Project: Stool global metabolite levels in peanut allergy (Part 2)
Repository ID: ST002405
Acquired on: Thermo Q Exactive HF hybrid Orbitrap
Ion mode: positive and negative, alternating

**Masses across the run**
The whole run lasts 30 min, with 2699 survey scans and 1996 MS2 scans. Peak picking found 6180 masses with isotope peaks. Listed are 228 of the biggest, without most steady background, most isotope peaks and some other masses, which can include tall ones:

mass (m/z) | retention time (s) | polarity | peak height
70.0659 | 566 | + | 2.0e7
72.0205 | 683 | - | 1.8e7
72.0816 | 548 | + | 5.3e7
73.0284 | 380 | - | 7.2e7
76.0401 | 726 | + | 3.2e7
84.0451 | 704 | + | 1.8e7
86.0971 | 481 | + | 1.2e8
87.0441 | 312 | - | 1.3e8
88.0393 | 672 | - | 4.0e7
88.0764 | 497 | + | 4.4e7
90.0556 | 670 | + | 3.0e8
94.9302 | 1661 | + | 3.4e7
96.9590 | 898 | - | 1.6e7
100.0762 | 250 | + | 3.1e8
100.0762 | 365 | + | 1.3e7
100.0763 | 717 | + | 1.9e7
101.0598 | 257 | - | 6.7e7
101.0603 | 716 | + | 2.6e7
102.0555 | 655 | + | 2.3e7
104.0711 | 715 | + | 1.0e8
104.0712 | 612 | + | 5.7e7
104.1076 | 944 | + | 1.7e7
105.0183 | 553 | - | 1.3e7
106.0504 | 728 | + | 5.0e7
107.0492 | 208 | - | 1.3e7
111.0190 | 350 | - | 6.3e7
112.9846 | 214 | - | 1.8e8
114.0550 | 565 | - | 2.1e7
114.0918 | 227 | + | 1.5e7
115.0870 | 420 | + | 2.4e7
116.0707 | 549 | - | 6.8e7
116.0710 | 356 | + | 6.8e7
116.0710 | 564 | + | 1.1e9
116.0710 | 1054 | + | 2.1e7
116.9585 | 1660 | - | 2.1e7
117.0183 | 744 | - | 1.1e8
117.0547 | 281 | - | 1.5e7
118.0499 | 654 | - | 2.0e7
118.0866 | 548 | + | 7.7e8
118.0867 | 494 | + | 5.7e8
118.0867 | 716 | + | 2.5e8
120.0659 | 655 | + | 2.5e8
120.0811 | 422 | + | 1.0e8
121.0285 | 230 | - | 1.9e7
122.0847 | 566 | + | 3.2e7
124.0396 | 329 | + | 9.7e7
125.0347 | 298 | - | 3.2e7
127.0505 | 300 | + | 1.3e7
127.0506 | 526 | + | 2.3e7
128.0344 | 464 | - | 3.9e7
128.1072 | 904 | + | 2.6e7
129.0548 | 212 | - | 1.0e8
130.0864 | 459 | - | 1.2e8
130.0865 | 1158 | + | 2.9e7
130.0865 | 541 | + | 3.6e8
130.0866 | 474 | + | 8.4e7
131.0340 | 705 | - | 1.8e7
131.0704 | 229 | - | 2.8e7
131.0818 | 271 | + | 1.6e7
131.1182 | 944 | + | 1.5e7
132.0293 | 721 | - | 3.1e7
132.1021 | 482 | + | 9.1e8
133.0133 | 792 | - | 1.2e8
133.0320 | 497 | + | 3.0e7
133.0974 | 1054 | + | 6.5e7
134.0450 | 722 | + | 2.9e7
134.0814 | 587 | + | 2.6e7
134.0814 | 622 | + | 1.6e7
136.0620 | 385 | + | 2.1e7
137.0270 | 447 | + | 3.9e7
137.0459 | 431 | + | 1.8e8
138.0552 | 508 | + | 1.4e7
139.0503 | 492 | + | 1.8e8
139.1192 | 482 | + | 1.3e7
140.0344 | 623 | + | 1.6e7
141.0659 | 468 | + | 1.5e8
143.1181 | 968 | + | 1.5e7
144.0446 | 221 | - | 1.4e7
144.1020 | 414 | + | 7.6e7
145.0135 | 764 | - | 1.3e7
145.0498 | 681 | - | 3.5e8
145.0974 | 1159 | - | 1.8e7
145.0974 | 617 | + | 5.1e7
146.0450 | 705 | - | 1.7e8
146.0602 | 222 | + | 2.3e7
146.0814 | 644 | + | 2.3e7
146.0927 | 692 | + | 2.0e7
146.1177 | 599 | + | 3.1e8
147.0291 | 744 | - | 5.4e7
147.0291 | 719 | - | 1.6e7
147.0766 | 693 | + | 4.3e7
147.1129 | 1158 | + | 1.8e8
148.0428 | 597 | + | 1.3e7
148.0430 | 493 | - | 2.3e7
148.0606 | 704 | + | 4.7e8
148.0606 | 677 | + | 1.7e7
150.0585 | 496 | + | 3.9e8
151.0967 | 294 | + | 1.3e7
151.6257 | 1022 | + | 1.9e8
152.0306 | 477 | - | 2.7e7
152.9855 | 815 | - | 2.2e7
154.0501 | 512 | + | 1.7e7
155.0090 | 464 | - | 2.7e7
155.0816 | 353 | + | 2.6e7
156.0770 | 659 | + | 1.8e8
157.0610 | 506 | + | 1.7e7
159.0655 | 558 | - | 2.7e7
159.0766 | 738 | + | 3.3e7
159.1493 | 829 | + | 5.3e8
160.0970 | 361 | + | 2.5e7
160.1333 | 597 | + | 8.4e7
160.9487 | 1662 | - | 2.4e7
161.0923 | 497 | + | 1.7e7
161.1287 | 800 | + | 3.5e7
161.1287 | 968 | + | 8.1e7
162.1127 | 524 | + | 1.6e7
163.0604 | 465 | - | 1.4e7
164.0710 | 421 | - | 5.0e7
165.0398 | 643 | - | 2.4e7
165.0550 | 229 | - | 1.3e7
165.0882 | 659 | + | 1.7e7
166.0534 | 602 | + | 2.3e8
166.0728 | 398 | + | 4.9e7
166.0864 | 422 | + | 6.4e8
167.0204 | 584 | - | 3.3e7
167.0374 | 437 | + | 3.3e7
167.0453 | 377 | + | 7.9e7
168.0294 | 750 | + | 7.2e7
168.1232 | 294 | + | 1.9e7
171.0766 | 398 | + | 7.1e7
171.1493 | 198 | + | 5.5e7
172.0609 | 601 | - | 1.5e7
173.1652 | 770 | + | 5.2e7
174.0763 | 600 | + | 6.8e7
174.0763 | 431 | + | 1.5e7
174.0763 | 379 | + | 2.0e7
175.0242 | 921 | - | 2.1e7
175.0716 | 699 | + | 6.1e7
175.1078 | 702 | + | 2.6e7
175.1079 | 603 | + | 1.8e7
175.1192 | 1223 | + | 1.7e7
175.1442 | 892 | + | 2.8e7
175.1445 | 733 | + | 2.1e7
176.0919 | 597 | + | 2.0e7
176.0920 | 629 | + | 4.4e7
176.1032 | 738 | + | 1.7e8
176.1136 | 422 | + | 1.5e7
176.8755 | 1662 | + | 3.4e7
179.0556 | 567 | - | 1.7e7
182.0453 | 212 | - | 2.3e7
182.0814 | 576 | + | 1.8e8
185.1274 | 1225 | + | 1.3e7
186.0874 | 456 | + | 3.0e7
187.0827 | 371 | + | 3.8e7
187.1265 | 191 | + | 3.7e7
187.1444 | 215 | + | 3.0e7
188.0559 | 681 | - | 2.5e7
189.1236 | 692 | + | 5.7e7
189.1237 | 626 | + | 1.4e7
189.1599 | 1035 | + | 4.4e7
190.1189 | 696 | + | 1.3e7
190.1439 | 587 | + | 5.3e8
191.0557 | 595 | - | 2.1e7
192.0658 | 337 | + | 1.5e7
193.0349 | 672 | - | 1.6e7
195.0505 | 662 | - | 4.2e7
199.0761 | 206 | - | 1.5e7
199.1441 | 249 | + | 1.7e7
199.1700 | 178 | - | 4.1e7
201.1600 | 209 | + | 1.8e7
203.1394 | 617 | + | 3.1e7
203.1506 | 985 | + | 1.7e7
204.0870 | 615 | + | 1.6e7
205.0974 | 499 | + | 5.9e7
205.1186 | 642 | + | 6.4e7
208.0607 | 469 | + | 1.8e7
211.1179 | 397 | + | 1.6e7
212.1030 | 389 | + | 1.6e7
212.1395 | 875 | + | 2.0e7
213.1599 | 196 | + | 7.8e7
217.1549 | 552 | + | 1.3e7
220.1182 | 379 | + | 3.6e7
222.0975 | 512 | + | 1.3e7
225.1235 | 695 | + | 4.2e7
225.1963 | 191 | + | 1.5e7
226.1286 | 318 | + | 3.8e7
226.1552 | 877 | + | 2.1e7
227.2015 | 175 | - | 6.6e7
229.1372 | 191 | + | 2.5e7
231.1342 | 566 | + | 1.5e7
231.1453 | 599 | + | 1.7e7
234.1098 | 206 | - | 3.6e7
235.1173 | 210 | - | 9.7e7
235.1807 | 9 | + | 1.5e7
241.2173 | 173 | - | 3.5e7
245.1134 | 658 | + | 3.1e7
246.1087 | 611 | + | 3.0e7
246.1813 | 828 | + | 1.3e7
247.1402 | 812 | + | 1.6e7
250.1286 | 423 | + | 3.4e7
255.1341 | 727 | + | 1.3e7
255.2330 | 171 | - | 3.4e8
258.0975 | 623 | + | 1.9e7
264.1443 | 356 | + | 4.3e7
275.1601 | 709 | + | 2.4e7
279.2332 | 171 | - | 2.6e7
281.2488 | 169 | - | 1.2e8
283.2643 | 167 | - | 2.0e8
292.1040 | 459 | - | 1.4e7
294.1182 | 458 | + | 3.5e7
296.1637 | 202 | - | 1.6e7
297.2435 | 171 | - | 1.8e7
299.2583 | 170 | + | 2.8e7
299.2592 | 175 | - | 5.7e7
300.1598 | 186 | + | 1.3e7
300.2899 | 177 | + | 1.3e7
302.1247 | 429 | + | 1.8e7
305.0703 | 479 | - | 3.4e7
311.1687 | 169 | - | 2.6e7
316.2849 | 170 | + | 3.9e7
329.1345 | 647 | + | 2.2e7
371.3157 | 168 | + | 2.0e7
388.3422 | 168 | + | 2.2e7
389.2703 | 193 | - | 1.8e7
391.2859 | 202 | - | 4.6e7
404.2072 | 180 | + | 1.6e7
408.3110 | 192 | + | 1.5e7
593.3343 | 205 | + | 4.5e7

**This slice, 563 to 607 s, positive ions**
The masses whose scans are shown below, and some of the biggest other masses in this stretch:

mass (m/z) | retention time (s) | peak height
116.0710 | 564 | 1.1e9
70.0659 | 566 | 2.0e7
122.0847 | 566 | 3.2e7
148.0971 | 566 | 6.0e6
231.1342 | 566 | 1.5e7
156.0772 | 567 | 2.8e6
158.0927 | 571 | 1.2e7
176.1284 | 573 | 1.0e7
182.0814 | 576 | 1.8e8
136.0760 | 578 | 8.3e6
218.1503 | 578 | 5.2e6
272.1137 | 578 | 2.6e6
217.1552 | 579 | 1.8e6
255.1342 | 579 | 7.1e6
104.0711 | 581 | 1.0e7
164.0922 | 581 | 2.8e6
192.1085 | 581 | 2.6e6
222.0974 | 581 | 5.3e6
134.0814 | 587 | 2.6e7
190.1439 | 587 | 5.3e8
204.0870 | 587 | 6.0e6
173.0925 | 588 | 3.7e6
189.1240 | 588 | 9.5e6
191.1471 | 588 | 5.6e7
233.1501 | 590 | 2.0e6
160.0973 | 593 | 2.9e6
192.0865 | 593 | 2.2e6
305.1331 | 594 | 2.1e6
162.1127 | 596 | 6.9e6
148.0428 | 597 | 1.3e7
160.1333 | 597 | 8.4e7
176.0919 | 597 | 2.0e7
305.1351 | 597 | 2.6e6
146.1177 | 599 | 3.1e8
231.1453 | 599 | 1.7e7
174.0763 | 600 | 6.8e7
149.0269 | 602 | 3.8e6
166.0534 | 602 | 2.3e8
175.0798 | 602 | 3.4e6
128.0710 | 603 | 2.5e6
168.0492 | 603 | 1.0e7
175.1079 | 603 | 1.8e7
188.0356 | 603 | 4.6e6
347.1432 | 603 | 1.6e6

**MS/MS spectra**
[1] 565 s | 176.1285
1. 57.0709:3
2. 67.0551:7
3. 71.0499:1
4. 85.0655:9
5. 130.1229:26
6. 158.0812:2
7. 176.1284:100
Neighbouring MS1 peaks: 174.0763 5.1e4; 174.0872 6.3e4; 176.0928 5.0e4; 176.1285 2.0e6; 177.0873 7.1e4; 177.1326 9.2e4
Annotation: Composition C8H18NO3+; not identified further. (p = 1.00).
Fragment ions: 57.0709 C4H9+; 67.0551 C5H7+; 71.0499 C4H7O+; 85.0655 C5H9O+ (C3H9NO2 lost); 130.1229 C7H16NO+ (CH2O2 lost); 176.1284 C8H18NO3+ precursor

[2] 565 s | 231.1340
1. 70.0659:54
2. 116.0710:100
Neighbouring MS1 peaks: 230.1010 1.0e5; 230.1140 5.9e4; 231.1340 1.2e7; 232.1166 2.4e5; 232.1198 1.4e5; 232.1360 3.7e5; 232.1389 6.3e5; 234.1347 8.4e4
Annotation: Composition C10H19N2O4+; not identified further. (p = 1.00).
Fragment ions: 70.0659 C4H8N+; 116.0710 C5H10NO2+

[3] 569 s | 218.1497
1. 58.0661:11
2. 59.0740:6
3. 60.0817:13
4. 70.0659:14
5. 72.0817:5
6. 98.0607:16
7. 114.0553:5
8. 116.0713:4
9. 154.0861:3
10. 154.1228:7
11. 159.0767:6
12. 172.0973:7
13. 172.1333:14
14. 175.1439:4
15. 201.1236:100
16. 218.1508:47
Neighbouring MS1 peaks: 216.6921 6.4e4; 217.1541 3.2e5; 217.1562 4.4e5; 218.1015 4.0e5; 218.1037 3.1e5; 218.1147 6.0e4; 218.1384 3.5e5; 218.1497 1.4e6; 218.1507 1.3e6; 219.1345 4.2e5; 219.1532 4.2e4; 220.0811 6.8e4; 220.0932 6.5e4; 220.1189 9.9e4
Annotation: [M]+ of C9H20N3O3. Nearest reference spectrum 1-carboxy-1-(trimethyl-l4-azaneyl)-4-ureidobutan-1-ylium, C[N+](C)(C)C(CCCNC(N)=O)C(=O)O; the fit is partial, so an isomer is as likely.
Fragment ions: 58.0661 C3H8N+; 60.0817 C3H10N+; 70.0659 C4H8N+; 114.0553 C5H8NO2+; 116.0713 C5H10NO2+; 159.0767 C6H11N2O3+ (C3H9N lost); 201.1236 C9H17N2O3+ (NH3 lost); 218.1508 C9H20N3O3+ precursor

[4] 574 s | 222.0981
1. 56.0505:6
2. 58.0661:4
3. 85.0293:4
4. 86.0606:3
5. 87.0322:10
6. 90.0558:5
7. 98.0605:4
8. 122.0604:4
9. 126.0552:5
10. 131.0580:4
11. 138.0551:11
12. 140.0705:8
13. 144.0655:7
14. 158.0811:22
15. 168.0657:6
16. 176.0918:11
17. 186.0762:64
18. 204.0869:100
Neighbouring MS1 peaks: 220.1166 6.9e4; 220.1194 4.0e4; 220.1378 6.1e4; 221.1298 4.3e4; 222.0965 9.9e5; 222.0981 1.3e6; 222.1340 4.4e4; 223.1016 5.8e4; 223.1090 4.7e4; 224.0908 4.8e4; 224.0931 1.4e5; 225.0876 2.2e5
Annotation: Ion C8H16NO6+, likely [M+H]+ of C8H15NO6; structure open. (p = 0.99).
Fragment ions: 56.0505 C3H6N+; 58.0661 C3H8N+; 90.0558 C3H8NO2+; 126.0552 C6H8NO2+; 138.0551 C7H8NO2+; 140.0705 C7H10NO2+; 144.0655 C6H10NO3+ (C2H6O3 lost); 158.0811 C7H12NO3+ (CH2O2 + H2O lost); 168.0657 C8H10NO3+ (3 H2O lost); 176.0918 C7H14NO4+ (CH2O2 lost); 186.0762 C8H12NO4+ (2 H2O lost); 204.0869 C8H14NO5+ (H2O lost)

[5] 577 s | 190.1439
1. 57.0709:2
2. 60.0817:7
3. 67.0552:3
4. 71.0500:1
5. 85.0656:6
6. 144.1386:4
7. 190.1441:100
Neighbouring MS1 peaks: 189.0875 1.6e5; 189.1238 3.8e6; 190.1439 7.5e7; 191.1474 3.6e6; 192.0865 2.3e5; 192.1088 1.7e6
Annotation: Ion C9H20NO3+, likely [M+H]+ of C9H19NO3; structure open. (p = 0.72).
Candidates for C9H19NO3 [M+H]+, with the chance of each: 2-hydroxy-6-(trimethylazaniumyl)hexanoate, C[N+](C)(C)CCCCC(O)C(=O)[O-] (23%); not listed (77%)
Fragment ions: 57.0709 C4H9+; 60.0817 C3H10N+; 67.0552 C5H7+; 71.0500 C4H7O+; 85.0656 C5H9O+; 144.1386 C8H18NO+ (CH2O2 lost); 190.1441 C9H20NO3+ precursor

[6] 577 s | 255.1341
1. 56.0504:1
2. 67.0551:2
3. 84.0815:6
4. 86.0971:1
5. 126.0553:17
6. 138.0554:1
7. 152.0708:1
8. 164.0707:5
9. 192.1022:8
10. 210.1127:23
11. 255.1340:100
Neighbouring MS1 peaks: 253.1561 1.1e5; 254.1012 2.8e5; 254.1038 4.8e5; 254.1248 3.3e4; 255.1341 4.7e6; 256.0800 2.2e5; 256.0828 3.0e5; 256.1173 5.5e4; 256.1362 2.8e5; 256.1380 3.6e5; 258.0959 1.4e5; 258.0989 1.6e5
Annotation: Ion C12H19N2O4+, likely [M+H]+ of C12H18N2O4; structure open. (p = 0.98).
Fragment ions: 56.0504 C3H6N+; 67.0551 C5H7+; 84.0815 C5H10N+; 86.0971 C5H12N+; 126.0553 C6H8NO2+; 138.0554 C7H8NO2+; 152.0708 C8H10NO2+; 164.0707 C9H10NO2+ (C3H9NO2 lost); 192.1022 C11H14NO2+ (CH5NO2 lost); 210.1127 C11H16NO3+ (CH3NO lost); 255.1340 C12H19N2O4+ precursor

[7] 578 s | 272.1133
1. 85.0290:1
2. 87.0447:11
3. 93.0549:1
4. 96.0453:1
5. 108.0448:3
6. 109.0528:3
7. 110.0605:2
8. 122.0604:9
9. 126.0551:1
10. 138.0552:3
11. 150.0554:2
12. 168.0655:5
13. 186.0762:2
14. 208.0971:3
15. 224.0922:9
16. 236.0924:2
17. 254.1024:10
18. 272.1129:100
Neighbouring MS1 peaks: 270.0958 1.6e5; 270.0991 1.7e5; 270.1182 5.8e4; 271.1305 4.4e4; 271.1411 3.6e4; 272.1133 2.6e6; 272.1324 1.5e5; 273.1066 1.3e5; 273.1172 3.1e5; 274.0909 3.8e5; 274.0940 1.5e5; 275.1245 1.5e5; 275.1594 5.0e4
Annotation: Tentative composition C12H18NO6+. (p = 0.71).
Fragment ions: 85.0290 C4H5O2+; 87.0447 C4H7O2+; 93.0549 C3H9O3+; 96.0453 C5H6NO+; 108.0448 C6H6NO+; 109.0528 C6H7NO+•; 110.0605 C6H8NO+; 122.0604 C7H8NO+; 126.0551 C6H8NO2+; 138.0552 C7H8NO2+; 150.0554 C8H8NO2+; 168.0655 C8H10NO3+; 186.0762 C8H12NO4+ (C4H6O2 lost); 208.0971 C11H14NO3+ (CH2O2 + H2O lost); 224.0922 C11H14NO4+ (CH4O2 lost); 236.0924 C12H14NO4+ (2 H2O lost); 254.1024 C12H16NO5+ (H2O lost); 272.1129 C12H18NO6+ precursor

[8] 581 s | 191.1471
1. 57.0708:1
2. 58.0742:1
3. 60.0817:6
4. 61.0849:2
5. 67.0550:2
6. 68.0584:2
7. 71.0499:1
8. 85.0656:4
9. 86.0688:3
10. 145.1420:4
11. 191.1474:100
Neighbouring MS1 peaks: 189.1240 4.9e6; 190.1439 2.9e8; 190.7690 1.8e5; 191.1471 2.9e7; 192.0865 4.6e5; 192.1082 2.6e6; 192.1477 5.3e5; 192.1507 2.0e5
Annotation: Composition C9H20NO3+; not identified further. The selected precursor is its M+1 isotope peak. (p = 0.97)

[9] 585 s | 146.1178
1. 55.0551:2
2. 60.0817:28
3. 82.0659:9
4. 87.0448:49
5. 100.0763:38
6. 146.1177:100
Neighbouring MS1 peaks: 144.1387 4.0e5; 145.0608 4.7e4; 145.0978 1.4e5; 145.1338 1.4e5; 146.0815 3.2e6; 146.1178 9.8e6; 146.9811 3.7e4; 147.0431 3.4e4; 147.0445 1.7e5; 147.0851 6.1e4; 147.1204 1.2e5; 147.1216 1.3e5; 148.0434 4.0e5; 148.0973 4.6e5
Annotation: Composition C7H16NO2+; not identified further. (p = 1.00).
Candidates for C7H16NO2 [M]+, with the chance of each: Acetylcholine, CC(=O)OCC[N+](C)(C)C (42%); Deoxycarnitine, C[N+](C)(C)CCCC(=O)O (13%); not listed (45%)
Fragment ions: 60.0817 C3H10N+ (C4H6O2 lost); 82.0659 C5H8N+; 87.0448 C4H7O2+ (C3H9N lost); 100.0763 C5H10NO+ (C2H6O lost); 146.1177 C7H16NO2+ precursor

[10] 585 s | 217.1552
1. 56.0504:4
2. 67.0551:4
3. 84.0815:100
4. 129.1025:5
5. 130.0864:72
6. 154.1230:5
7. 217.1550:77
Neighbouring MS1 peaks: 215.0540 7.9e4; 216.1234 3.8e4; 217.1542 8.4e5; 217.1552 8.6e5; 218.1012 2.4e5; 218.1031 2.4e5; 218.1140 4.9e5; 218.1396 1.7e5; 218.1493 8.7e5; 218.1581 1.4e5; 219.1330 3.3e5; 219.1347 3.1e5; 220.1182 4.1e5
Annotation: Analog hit: N-Methyllysine | CNCCCCC(N)C(=O)O | [M+H]+ | delta +56.0262 | +C3H4O. Formula C10H20N2O3, [M+H]+.
Fragment ions: 56.0504 C3H6N+; 67.0551 C5H7+; 84.0815 C5H10N+; 130.0864 C6H12NO2+ (C4H9NO lost); 154.1230 C9H16NO+ (CH5NO2 lost); 217.1550 C10H21N2O3+ precursor

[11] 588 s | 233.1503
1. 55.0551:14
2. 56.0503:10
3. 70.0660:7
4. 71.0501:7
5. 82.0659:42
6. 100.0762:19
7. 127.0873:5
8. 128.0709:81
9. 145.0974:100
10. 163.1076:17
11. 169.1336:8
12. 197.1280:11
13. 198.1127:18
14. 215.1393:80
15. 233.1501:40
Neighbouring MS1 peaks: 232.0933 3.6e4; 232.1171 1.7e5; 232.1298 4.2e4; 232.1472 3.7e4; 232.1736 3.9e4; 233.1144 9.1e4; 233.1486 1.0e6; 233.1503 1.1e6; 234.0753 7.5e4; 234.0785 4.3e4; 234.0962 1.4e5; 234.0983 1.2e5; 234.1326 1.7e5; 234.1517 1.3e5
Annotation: Composition C10H21N2O4+; not identified further. (p = 1.00).
Fragment ions: 55.0551 C4H7+; 56.0503 C3H6N+; 70.0660 C4H8N+; 71.0501 C4H7O+; 82.0659 C5H8N+; 100.0762 C5H10NO+; 127.0873 C6H11N2O+; 128.0709 C6H10NO2+; 145.0974 C6H13N2O2+ (C4H8O2 lost); 163.1076 C6H15N2O3+ (C4H6O lost); 169.1336 C9H17N2O+ (CH2O2 + H2O lost); 197.1280 C10H17N2O2+ (2 H2O lost); 198.1127 C10H16NO3+ (H2O + NH3 lost); 215.1393 C10H19N2O3+ (H2O lost); 233.1501 C10H21N2O4+ precursor

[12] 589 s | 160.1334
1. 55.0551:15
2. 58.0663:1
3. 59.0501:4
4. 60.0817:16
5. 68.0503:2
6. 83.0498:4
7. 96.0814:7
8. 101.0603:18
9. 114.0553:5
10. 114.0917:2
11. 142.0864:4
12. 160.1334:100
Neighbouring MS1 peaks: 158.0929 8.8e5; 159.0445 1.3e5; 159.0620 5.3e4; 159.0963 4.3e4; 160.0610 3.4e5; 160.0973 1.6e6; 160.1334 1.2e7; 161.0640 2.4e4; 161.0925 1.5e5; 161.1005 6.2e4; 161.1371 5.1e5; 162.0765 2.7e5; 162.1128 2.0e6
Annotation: Composition C8H18NO2+; not identified further. (p = 1.00).
Fragment ions: 55.0551 C4H7+; 59.0501 C3H7O+; 60.0817 C3H10N+; 68.0503 C4H6N+; 83.0498 C5H7O+; 96.0814 C6H10N+; 101.0603 C5H9O2+ (C3H9N lost); 114.0917 C6H12NO+ (C2H6O lost); 160.1334 C8H18NO2+ precursor

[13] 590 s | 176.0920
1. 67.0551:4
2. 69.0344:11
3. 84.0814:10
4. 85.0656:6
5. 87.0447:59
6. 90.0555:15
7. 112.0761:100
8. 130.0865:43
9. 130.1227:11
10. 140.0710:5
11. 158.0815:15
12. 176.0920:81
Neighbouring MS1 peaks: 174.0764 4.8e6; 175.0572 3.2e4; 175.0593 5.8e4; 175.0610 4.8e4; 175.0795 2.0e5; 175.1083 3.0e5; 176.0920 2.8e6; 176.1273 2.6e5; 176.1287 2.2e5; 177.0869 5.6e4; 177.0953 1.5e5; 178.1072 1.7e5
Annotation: C7H13NO4, [M+H]+, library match (level 2). SMILES CC(NCCCC(=O)O)C(=O)O.
Fragment ions: 69.0344 C4H5O+; 84.0814 C5H10N+ (C2H4O4 lost); 87.0447 C4H7O2+ from *CCCC(=O)O; 90.0555 C3H8NO2+ (C4H6O2 lost); 112.0761 C6H10NO+ (CH2O2 + H2O lost); 130.0865 C6H12NO2+ (CH2O2 lost); 140.0710 C7H10NO2+ (2 H2O lost); 158.0815 C7H12NO3+ (H2O lost); 176.0920 C7H14NO4+ precursor

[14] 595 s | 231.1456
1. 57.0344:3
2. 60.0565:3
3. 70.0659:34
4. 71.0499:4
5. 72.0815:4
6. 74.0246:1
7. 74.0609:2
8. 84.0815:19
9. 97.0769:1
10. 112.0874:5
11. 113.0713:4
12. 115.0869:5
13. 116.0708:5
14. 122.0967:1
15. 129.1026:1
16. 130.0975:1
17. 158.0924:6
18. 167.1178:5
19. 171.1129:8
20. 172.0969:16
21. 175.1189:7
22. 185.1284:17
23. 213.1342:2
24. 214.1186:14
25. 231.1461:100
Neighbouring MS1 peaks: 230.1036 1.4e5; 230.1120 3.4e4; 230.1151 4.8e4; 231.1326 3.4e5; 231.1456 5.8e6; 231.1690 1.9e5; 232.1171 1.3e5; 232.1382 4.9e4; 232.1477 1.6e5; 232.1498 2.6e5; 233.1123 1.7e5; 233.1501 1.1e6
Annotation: Ion C9H19N4O3+, likely [M+H]+ of C9H18N4O3; structure open. (p = 0.96).
Fragment ions: 57.0344 C3H5O+; 70.0659 C4H8N+; 71.0499 C4H7O+; 72.0815 C4H10N+; 74.0609 C3H8NO+; 84.0815 C5H10N+; 112.0874 C5H10N3+; 113.0713 C5H9N2O+; 115.0869 C5H11N2O+; 116.0708 C5H10NO2+; 130.0975 C5H12N3O+; 158.0924 C6H12N3O2+ (C3H7NO lost); 171.1129 C8H15N2O2+ (CH4N2O lost); 172.0969 C8H14NO3+ (CH5N3 lost); 175.1189 C6H15N4O2+ (C3H4O lost); 213.1342 C9H17N4O2+ (H2O lost); 214.1186 C9H16N3O3+ (NH3 lost); 231.1461 C9H19N4O3+ precursor

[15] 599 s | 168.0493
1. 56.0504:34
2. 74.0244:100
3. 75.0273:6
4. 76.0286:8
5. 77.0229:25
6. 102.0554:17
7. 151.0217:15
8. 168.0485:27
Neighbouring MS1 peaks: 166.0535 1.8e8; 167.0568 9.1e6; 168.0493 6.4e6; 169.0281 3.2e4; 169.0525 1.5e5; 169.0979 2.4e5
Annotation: Tentatively Methionine sulfoxide, C[S+]([O-])CCC(N)C(=O)O (C5H11NO3S, [M+H]+). The selected precursor is its M+2 isotope peak. (p = 0.63)

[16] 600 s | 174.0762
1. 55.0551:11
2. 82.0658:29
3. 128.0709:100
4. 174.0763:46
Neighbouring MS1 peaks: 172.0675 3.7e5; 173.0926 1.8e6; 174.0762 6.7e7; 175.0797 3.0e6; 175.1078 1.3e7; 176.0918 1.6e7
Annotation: Ion C7H12NO4+, likely [M+H]+ of C7H11NO4; structure open. (p = 0.85). Class: Carboxylic acids and derivatives.
Candidates for C7H11NO4 [M+H]+, with the chance of each: ACPD, NC1(C(=O)O)CCC(C(=O)O)C1 (7%); 3-methylpyrrolidine-2,5-dicarboxylic acid, CC1CC(C(=O)O)NC1C(=O)O (3%); CC1(C(=O)O)CCC(C(=O)O)N1 (in silico) (3%); not listed (87%)
Fragment ions: 55.0551 C4H7+; 82.0658 C5H8N+ (C2H4O4 lost); 128.0709 C6H10NO2+ (CH2O2 lost); 174.0763 C7H12NO4+ precursor

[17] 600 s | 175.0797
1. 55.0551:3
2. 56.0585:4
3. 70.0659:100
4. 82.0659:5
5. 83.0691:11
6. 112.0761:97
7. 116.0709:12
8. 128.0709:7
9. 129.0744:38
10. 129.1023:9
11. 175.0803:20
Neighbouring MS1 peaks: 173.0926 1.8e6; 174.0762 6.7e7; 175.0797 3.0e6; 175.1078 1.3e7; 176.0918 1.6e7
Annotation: Ion C7H12NO4+, likely [M+H]+ of C7H11NO4; structure open. The selected precursor is its M+1 isotope peak. (p = 0.78) The spectrum may be mixed.

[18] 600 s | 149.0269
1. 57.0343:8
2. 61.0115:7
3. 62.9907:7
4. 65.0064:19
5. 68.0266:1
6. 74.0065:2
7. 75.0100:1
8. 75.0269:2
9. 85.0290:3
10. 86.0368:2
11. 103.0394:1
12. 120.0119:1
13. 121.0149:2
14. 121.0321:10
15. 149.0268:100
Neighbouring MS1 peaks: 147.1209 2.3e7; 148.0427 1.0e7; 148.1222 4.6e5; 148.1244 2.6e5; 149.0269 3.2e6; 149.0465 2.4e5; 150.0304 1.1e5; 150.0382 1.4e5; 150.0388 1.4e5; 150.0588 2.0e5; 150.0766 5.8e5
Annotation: Composition C5H9O3S+; not identified further. (p = 0.99).
Fragment ions: 57.0343 C3H5O+ (C2H4O2S lost); 61.0115 C2H5S+ (C3H4O3 lost); 62.9907 CH3OS+ (C4H6O2 lost); 65.0064 CH5OS+ (C4H4O2 lost); 75.0269 C3H7S+ (C2H2O3 lost); 85.0290 C4H5O2+ (CH4OS lost); 121.0321 C4H9O2S+ (CO lost); 149.0268 C5H9O3S+ precursor

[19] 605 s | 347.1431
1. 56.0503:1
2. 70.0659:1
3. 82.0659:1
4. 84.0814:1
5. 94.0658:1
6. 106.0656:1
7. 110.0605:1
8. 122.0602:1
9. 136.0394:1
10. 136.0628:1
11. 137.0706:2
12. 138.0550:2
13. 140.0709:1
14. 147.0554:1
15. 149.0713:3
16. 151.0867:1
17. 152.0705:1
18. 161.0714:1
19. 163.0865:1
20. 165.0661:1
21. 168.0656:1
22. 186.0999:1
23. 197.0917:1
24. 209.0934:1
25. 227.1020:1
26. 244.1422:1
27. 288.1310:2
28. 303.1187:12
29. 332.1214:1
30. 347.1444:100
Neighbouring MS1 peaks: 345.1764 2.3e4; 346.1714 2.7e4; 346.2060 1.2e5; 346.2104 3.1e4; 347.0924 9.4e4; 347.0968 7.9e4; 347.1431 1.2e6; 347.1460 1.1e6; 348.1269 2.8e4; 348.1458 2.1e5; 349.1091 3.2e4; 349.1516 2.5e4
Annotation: Low-mass fragments fit 110.0605 C6H8NO+, 106.0656 C7H8N+, 94.0658 C6H8N+, 84.0814 C5H10N+, 82.0659 C5H8N+, 70.0659 C4H8N+, 56.0503 C3H6N+. Formula candidates: C14H23N2O8+, score 0.10. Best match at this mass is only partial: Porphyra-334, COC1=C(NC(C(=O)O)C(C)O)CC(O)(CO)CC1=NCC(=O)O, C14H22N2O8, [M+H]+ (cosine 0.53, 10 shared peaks). The spectrum may be mixed.

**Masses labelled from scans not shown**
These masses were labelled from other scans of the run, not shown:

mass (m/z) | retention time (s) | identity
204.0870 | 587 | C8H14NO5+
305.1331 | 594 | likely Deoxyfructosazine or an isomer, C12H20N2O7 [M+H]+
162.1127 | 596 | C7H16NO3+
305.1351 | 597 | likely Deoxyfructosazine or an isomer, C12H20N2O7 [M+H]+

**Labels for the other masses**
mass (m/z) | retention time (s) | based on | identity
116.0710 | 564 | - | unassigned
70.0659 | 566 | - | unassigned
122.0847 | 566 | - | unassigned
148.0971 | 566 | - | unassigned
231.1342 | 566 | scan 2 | C10H19N2O4+
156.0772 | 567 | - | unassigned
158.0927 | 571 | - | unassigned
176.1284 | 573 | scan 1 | C8H18NO3+
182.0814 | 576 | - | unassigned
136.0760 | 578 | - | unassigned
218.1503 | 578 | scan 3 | tentatively 1-carboxy-1-(trimethyl-l4-azaneyl)-4-ureidobutan-1-ylium or an isomer, C9H20N3O3 [M]+
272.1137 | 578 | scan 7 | tentatively C12H18NO6+
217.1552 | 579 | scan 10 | probably C10H20N2O3 [M+H]+
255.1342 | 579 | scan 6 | probably C12H18N2O4 [M+H]+
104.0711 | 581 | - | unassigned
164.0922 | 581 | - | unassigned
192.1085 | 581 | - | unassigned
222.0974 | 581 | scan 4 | probably C8H15NO6 [M+H]+
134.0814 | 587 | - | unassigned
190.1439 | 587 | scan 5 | probably C9H19NO3 [M+H]+
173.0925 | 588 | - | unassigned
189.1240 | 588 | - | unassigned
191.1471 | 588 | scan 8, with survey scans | probably an isotope peak of 190.1439
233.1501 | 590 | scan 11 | C10H21N2O4+
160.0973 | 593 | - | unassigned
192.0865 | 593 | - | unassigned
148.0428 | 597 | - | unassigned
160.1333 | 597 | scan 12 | C8H18NO2+
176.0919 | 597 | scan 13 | putatively CC(NCCCC(=O)O)C(=O)O, C7H13NO4 [M+H]+
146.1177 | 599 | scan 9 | C7H16NO2+
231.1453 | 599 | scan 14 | probably C9H18N4O3 [M+H]+
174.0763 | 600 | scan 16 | probably C7H11NO4 [M+H]+
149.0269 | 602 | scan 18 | C5H9O3S+
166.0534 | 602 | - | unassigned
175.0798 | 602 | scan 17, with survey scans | probably an isotope peak of 174.0763
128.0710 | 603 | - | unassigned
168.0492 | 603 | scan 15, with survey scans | probably an isotope peak of 166.0534
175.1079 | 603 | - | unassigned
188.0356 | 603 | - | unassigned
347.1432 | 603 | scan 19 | unassigned